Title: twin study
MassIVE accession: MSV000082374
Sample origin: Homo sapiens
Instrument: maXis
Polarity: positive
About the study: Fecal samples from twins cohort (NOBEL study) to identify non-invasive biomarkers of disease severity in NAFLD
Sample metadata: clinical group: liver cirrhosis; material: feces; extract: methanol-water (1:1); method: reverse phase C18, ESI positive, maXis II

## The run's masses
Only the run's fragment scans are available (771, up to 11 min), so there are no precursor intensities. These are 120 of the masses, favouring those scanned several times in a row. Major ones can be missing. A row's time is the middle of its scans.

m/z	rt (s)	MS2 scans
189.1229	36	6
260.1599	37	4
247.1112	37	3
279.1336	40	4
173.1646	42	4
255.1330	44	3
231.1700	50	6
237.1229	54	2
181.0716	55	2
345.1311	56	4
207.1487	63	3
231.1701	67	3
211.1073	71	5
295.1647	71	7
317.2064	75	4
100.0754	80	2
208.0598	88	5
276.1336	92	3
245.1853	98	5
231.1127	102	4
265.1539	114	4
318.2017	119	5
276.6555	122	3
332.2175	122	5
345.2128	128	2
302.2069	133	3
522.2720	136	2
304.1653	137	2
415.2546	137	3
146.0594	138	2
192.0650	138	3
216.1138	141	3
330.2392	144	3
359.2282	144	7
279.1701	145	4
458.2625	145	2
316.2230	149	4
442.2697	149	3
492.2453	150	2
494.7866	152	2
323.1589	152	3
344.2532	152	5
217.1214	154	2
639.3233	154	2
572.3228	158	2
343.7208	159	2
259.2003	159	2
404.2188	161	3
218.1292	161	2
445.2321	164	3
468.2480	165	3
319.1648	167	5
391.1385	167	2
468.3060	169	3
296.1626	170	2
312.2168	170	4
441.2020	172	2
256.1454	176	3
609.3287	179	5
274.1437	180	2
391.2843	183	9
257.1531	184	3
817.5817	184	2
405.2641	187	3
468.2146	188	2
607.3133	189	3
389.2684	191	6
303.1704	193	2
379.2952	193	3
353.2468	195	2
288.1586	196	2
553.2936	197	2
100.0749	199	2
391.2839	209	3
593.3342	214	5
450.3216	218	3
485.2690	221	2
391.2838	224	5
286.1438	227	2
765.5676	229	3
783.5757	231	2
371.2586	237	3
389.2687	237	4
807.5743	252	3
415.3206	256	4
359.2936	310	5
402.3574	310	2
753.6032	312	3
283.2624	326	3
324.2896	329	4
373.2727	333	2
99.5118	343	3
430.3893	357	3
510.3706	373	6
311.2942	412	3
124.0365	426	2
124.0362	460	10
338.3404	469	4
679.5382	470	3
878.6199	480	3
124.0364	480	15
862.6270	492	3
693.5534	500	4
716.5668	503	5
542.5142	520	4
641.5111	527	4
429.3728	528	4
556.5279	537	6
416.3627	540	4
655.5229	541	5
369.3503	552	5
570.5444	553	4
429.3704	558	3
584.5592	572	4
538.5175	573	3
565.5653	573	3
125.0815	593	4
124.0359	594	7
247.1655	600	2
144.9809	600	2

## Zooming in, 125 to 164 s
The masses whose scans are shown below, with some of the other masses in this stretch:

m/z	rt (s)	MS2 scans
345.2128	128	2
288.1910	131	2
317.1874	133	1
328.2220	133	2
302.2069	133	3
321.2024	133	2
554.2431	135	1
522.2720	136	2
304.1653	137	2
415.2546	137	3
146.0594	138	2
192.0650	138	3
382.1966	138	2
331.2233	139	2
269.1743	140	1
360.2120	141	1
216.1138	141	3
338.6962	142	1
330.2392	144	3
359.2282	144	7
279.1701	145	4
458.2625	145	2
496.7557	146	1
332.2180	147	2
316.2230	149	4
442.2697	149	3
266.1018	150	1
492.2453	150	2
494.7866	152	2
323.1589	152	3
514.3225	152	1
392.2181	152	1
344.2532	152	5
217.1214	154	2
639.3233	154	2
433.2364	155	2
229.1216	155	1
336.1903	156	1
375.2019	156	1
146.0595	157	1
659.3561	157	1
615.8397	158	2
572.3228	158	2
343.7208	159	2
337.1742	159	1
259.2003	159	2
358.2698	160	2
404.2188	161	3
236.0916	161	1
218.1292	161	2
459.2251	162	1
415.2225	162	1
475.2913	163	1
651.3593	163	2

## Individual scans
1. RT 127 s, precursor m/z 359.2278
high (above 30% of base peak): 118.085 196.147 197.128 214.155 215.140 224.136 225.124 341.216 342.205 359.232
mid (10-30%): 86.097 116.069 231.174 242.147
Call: Best ion formula, uncertain: C16H31N4O5+. Confidence 0.80.
Assigned peaks: 86.097: C5H12N+; 118.085: C5H12NO2+; 197.128: C10H17N2O2+; 214.155: C10H20N3O2+; 215.140: C13H17N3+•; 225.124: C11H17N2O3+; 231.174: C14H21N3+•; 242.147: C11H20N3O3+; 341.216: C16H29N4O4+ (H2O lost); 359.232: C16H31N4O5+ precursor
Structure candidates for C16H30N4O5 [M+H]+, most likely first: 0.09 CC(C)CC(NC=O)C(=O)NC(CCN)C(=O)NC(C(=O)O)C(C)C (in silico); 0.03 Gln-Ile-Val, CCC(C)C(NC(=O)C(N)CCC(N)=O)C(=O)NC(C(=O)O)C(C)C; 0.88 not listed

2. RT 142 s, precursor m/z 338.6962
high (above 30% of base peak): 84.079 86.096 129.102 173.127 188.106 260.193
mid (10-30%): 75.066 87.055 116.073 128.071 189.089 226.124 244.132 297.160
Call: By mass alone: 128.071 C6H10NO2+, 87.055 C3H7N2O+, 86.096 C5H12N+, 84.079 C5H10N+. Possible markers: 86.096 (leucine or isoleucine immonium), 84.079 (lysine or pipecolate immonium).

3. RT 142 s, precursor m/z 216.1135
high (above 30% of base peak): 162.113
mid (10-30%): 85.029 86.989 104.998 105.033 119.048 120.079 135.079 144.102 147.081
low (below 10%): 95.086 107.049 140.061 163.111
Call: Unassigned.

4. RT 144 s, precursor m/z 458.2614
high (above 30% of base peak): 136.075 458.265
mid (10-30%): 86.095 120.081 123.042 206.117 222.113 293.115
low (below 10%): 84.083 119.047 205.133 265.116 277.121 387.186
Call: By mass alone: 120.081 C8H10N+. Possible markers: 120.081 (phenylalanine immonium).

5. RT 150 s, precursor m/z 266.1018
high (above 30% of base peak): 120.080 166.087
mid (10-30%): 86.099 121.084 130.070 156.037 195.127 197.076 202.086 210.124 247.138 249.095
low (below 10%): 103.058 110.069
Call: Tentatively N-succinyl-phenylalanine, O=C(O)CCC(=O)NC(Cc1ccccc1)C(=O)O or a related isomer (C13H15NO5, [M+H]+). Confidence 0.50. Likely class: Carboxylic acids and derivatives.
Assigned peaks: 120.080: C8H10N+; 166.087: C9H12NO2+; 202.086: C12H12NO2+ (CH2O2 + H2O lost)
Structure candidates for C13H15NO5 [M+H]+, most likely first: 0.40 N-succinyl-phenylalanine, O=C(O)CCC(=O)NC(Cc1ccccc1)C(=O)O; 0.04 CC(C(=O)O)C(=O)NC(Cc1ccccc1)C(=O)O; 0.56 not listed

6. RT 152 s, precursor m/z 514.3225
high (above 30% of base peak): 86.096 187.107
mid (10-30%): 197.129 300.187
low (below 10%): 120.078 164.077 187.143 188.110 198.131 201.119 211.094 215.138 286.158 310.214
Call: Best ion formula, uncertain: C24H44N5O7+. Confidence 0.67.
Assigned peaks: 86.096: C5H12N+; 187.107: C8H15N2O3+; 187.143: C9H19N2O2+; 197.129: C10H17N2O2+; 215.138: C10H19N2O3+; 300.187: C9H26N5O6+; 310.214: C21H28NO+

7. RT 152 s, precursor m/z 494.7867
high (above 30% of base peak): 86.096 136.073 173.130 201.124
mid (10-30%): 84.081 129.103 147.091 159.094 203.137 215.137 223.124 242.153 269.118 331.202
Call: By mass alone: 129.103 C6H13N2O+, 86.096 C5H12N+, 84.081 C5H10N+. Possible markers: 86.096 (leucine or isoleucine immonium), 84.081 (lysine or pipecolate immonium).

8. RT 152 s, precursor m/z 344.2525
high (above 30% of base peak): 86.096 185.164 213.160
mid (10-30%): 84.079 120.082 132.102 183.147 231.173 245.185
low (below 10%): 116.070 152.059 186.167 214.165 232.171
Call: C17H34N3O4+; most likely C17H33N3O4 as [M+H]+. No structure assigned. Confidence 0.94. Likely class: Polypeptides.
Assigned peaks: 86.096: C5H12N+; 116.070: C5H10NO2+; 132.102: C6H14NO2+; 183.147: C10H19N2O+; 185.164: C10H21N2O+; 213.160: C11H21N2O2+; 231.173: C16H23O+; 245.185: C12H25N2O3+ (C5H9NO lost)

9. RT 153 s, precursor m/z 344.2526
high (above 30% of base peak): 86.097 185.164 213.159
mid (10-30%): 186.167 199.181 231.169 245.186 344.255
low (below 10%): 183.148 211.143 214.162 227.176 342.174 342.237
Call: Tentatively Ile-Val-Leu, CCC(C)C(N)C(=O)NC(C(=O)NC(CC(C)C)C(=O)O)C(C)C or a related isomer (C17H33N3O4, [M+H]+). Confidence 0.51. Likely class: Polypeptides.
Assigned peaks: 86.097: C5H12N+; 183.148: C10H19N2O+; 185.164: C10H21N2O+; 199.181: C11H23N2O+; 211.143: C11H19N2O2+; 213.159: C11H21N2O2+; 227.176: C12H23N2O2+; 231.169: C11H23N2O3+; 245.186: C12H25N2O3+ (C5H9NO lost); 344.255: C17H34N3O4+ precursor

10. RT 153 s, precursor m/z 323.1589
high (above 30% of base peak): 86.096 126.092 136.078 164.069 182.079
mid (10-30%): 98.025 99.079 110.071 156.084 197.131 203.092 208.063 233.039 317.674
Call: Best ion formula, uncertain: C16H23N2O5+. A better scan would help confirm this.

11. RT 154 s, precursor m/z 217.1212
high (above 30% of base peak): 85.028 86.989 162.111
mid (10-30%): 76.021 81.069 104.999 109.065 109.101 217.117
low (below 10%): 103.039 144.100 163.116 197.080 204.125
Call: By mass alone: 109.101 C8H13+, 85.028 C4H5O2+.

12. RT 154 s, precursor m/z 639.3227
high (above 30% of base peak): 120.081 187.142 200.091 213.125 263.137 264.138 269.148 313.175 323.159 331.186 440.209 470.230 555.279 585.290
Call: Precursor loses 3 H2O to 585.290. By mass alone: 120.081 C8H10N+. Possible markers: 120.081 (phenylalanine immonium).

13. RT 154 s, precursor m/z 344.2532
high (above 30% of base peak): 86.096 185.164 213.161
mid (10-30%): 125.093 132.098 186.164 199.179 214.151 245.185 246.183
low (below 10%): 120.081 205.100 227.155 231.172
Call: Best ion formula, uncertain: C17H34N3O4+. Confidence 0.54.
Assigned peaks: 86.096: C5H12N+; 120.081: C8H10N+; 185.164: C10H21N2O+; 199.179: C11H23N2O+; 245.185: C12H25N2O3+ (C5H9NO lost); 246.183: C16H24NO+
Structure candidates for C17H33N3O4 [M+H]+, most likely first: 0.16 Val-Ile-Ile, CCC(C)C(NC(=O)C(NC(=O)C(N)C(C)C)C(C)CC)C(=O)O; 0.03 Val-Ile-Leu, CCC(C)C(NC(=O)C(N)C(C)C)C(=O)NC(CC(C)C)C(=O)O; 0.03 Leu-Val-Ile, CCC(C)C(NC(=O)C(NC(=O)C(N)CC(C)C)C(C)C)C(=O)O; 0.03 Ile-Val-Ile, CCC(C)C(N)C(=O)NC(C(=O)NC(C(=O)O)C(C)CC)C(C)C; 0.03 Ile-Val-Leu, CCC(C)C(N)C(=O)NC(C(=O)NC(CC(C)C)C(=O)O)C(C)C; 0.72 not listed

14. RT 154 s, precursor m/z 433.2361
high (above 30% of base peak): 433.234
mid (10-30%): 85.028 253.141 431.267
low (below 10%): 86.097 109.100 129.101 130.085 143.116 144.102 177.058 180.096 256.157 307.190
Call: By mass alone: 86.097 C5H12N+, 85.028 C4H5O2+. Possible markers: 86.097 (leucine or isoleucine immonium).

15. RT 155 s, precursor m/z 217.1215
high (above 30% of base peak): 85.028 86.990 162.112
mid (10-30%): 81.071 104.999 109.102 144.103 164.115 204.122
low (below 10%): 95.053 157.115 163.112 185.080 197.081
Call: Best ion formula, uncertain: C14H17O2+. May be an in-source fragment. Much of the strong signal is not assigned to this ion.

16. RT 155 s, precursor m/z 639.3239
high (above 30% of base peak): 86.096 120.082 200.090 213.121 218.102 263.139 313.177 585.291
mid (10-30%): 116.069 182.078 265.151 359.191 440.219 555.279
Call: Precursor loses 3 H2O to 585.291. By mass alone: 116.069 C5H10NO2+, 86.096 C5H12N+. Possible markers: 86.096 (leucine or isoleucine immonium). Tentative formulas, best first: C33H48N2NaO9+, score 0.09.

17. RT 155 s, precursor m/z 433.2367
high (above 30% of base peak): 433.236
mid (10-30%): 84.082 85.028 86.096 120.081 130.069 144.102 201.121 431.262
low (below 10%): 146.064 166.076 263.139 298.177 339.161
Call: By mass alone: 120.081 C8H10N+, 86.096 C5H12N+. Possible markers: 120.081 (phenylalanine immonium), 86.096 (leucine or isoleucine immonium).

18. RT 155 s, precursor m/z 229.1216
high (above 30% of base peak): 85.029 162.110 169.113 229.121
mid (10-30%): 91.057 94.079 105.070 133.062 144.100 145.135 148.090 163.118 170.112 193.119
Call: By mass alone: 105.070 C8H9+, 85.029 C4H5O2+.

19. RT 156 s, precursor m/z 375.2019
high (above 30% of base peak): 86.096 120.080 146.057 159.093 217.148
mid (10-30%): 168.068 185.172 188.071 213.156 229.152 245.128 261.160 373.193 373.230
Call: Best ion formula, uncertain: C19H27N4O4+. This ion alone may not settle the call. Confidence 0.58.
Assigned peaks: 86.096: C5H12N+; 120.080: C8H10N+; 168.068: C11H8N2+•; 188.071: C11H10NO2+; 229.152: C11H21N2O3+; 245.128: C14H17N2O2+; 261.160: C15H21N2O2+

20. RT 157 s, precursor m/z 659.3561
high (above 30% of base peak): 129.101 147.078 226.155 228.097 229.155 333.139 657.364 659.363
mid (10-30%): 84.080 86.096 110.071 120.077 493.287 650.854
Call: By mass alone: 86.096 C5H12N+, 84.080 C5H10N+. Possible markers: 86.096 (leucine or isoleucine immonium), 84.080 (lysine or pipecolate immonium).

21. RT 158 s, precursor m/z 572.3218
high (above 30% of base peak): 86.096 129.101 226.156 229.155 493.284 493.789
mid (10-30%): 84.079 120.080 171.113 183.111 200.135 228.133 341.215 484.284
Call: By mass alone: 86.096 C5H12N+, 84.079 C5H10N+. Possible markers: 86.096 (leucine or isoleucine immonium), 84.079 (lysine or pipecolate immonium).

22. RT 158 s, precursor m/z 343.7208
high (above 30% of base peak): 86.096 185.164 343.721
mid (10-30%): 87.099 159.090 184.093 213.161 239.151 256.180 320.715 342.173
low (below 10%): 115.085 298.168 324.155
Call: By mass alone: 86.096 C5H12N+. Possible markers: 86.096 (leucine or isoleucine immonium).

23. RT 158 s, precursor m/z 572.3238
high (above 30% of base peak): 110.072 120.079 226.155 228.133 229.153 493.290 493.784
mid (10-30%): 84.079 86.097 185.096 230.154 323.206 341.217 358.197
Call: No confident match or formula.

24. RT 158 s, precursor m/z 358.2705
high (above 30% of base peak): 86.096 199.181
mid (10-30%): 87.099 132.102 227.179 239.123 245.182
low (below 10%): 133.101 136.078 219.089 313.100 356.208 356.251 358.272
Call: Best ion formula, uncertain: C18H36N3O4+. Confidence 0.53.
Assigned peaks: 86.096: C5H12N+; 132.102: C6H14NO2+; 133.101: C10H13+; 199.181: C11H23N2O+; 227.179: C17H23+; 358.272: C18H36N3O4+ precursor
Structure candidates for C18H35N3O4 [M+H]+, most likely first: 0.23 Leu-leu-leu, CC(C)CC(N)C(=O)NC(CC(C)C)C(=O)NC(CC(C)C)C(=O)O; 0.06 Leu-Ile-Ile, CCC(C)C(NC(=O)C(NC(=O)C(N)CC(C)C)C(C)CC)C(=O)O; 0.05 Ile-Ile-Ile, CCC(C)C(N)C(=O)NC(C(=O)NC(C(=O)O)C(C)CC)C(C)CC; 0.66 not listed

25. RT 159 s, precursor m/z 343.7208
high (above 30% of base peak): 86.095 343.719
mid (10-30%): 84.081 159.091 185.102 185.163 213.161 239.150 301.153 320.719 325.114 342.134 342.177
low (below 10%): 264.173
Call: By mass alone: 86.095 C5H12N+, 84.081 C5H10N+. Possible markers: 86.095 (leucine or isoleucine immonium).

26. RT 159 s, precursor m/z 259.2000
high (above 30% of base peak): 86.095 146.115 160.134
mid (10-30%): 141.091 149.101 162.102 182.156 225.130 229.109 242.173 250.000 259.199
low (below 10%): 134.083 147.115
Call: Best ion formula, uncertain: C13H27N2O3+.

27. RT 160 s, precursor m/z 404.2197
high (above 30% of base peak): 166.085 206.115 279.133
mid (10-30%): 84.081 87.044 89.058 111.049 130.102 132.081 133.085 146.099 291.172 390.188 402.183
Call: By mass alone: 132.081 C9H10N+, 89.058 C4H9O2+, 87.044 C4H7O2+, 84.081 C5H10N+. Possible markers: 89.058 (polyethylene glycol unit).

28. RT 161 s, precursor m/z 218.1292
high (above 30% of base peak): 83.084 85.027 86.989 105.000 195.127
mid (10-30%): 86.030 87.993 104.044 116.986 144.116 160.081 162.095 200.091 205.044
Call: By mass alone: 83.084 C6H11+.

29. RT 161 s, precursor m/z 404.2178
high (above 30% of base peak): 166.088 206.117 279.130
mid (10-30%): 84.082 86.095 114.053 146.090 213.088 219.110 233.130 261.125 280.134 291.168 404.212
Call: By mass alone: 86.095 C5H12N+, 84.082 C5H10N+. Possible markers: 86.095 (leucine or isoleucine immonium).

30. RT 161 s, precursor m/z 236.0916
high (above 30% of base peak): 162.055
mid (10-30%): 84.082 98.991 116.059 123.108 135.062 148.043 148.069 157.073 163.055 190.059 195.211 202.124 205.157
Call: Best ion formula, uncertain: C12H14NO4+. Much of the strong signal is not assigned to this ion.

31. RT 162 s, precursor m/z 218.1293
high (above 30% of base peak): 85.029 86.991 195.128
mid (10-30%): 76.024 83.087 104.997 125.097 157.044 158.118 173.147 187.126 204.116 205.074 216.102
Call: By mass alone: 125.097 C8H13O+.

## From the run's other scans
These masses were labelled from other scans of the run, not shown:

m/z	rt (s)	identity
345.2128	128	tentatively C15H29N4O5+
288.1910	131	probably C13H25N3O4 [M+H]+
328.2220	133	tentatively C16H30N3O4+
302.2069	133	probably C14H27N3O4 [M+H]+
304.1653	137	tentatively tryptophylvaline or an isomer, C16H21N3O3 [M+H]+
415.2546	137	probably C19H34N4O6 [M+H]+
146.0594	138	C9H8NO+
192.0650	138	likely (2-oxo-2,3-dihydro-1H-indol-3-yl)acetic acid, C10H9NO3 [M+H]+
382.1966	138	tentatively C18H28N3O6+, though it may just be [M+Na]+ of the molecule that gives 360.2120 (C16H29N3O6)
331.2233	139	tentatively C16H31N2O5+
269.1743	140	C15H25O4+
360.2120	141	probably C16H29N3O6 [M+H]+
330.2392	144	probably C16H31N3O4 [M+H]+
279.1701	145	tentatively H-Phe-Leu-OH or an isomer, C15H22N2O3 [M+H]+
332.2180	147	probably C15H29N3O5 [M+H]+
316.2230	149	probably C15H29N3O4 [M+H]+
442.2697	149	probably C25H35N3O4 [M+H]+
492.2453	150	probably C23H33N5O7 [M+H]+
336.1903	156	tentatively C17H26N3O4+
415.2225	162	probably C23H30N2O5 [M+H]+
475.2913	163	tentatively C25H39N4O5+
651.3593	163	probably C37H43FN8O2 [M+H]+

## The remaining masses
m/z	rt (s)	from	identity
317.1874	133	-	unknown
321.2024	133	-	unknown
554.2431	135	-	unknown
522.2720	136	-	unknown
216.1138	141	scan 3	unknown
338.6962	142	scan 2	unknown
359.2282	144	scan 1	tentatively C16H31N4O5+
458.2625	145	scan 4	unknown
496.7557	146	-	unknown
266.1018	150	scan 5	tentatively N-succinyl-phenylalanine or an isomer, C13H15NO5 [M+H]+
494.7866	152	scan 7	unknown
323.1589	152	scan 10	tentatively C16H23N2O5+
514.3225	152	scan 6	tentatively C24H44N5O7+
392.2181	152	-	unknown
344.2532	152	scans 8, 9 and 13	tentatively Ile-Val-Leu or an isomer, C17H33N3O4 [M+H]+
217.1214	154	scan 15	tentatively C14H17O2+ (the spectrum may be mixed)
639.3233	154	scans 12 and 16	unknown
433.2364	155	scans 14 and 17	unknown
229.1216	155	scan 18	unknown
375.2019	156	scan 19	tentatively C19H27N4O4+
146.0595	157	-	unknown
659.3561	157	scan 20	unknown
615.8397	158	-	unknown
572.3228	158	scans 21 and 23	unknown
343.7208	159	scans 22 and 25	unknown
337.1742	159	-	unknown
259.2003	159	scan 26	tentatively C13H27N2O3+
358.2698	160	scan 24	tentatively C18H36N3O4+
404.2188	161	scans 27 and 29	unknown
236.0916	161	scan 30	tentatively C12H14NO4+ (the spectrum may be mixed)
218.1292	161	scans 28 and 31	unknown
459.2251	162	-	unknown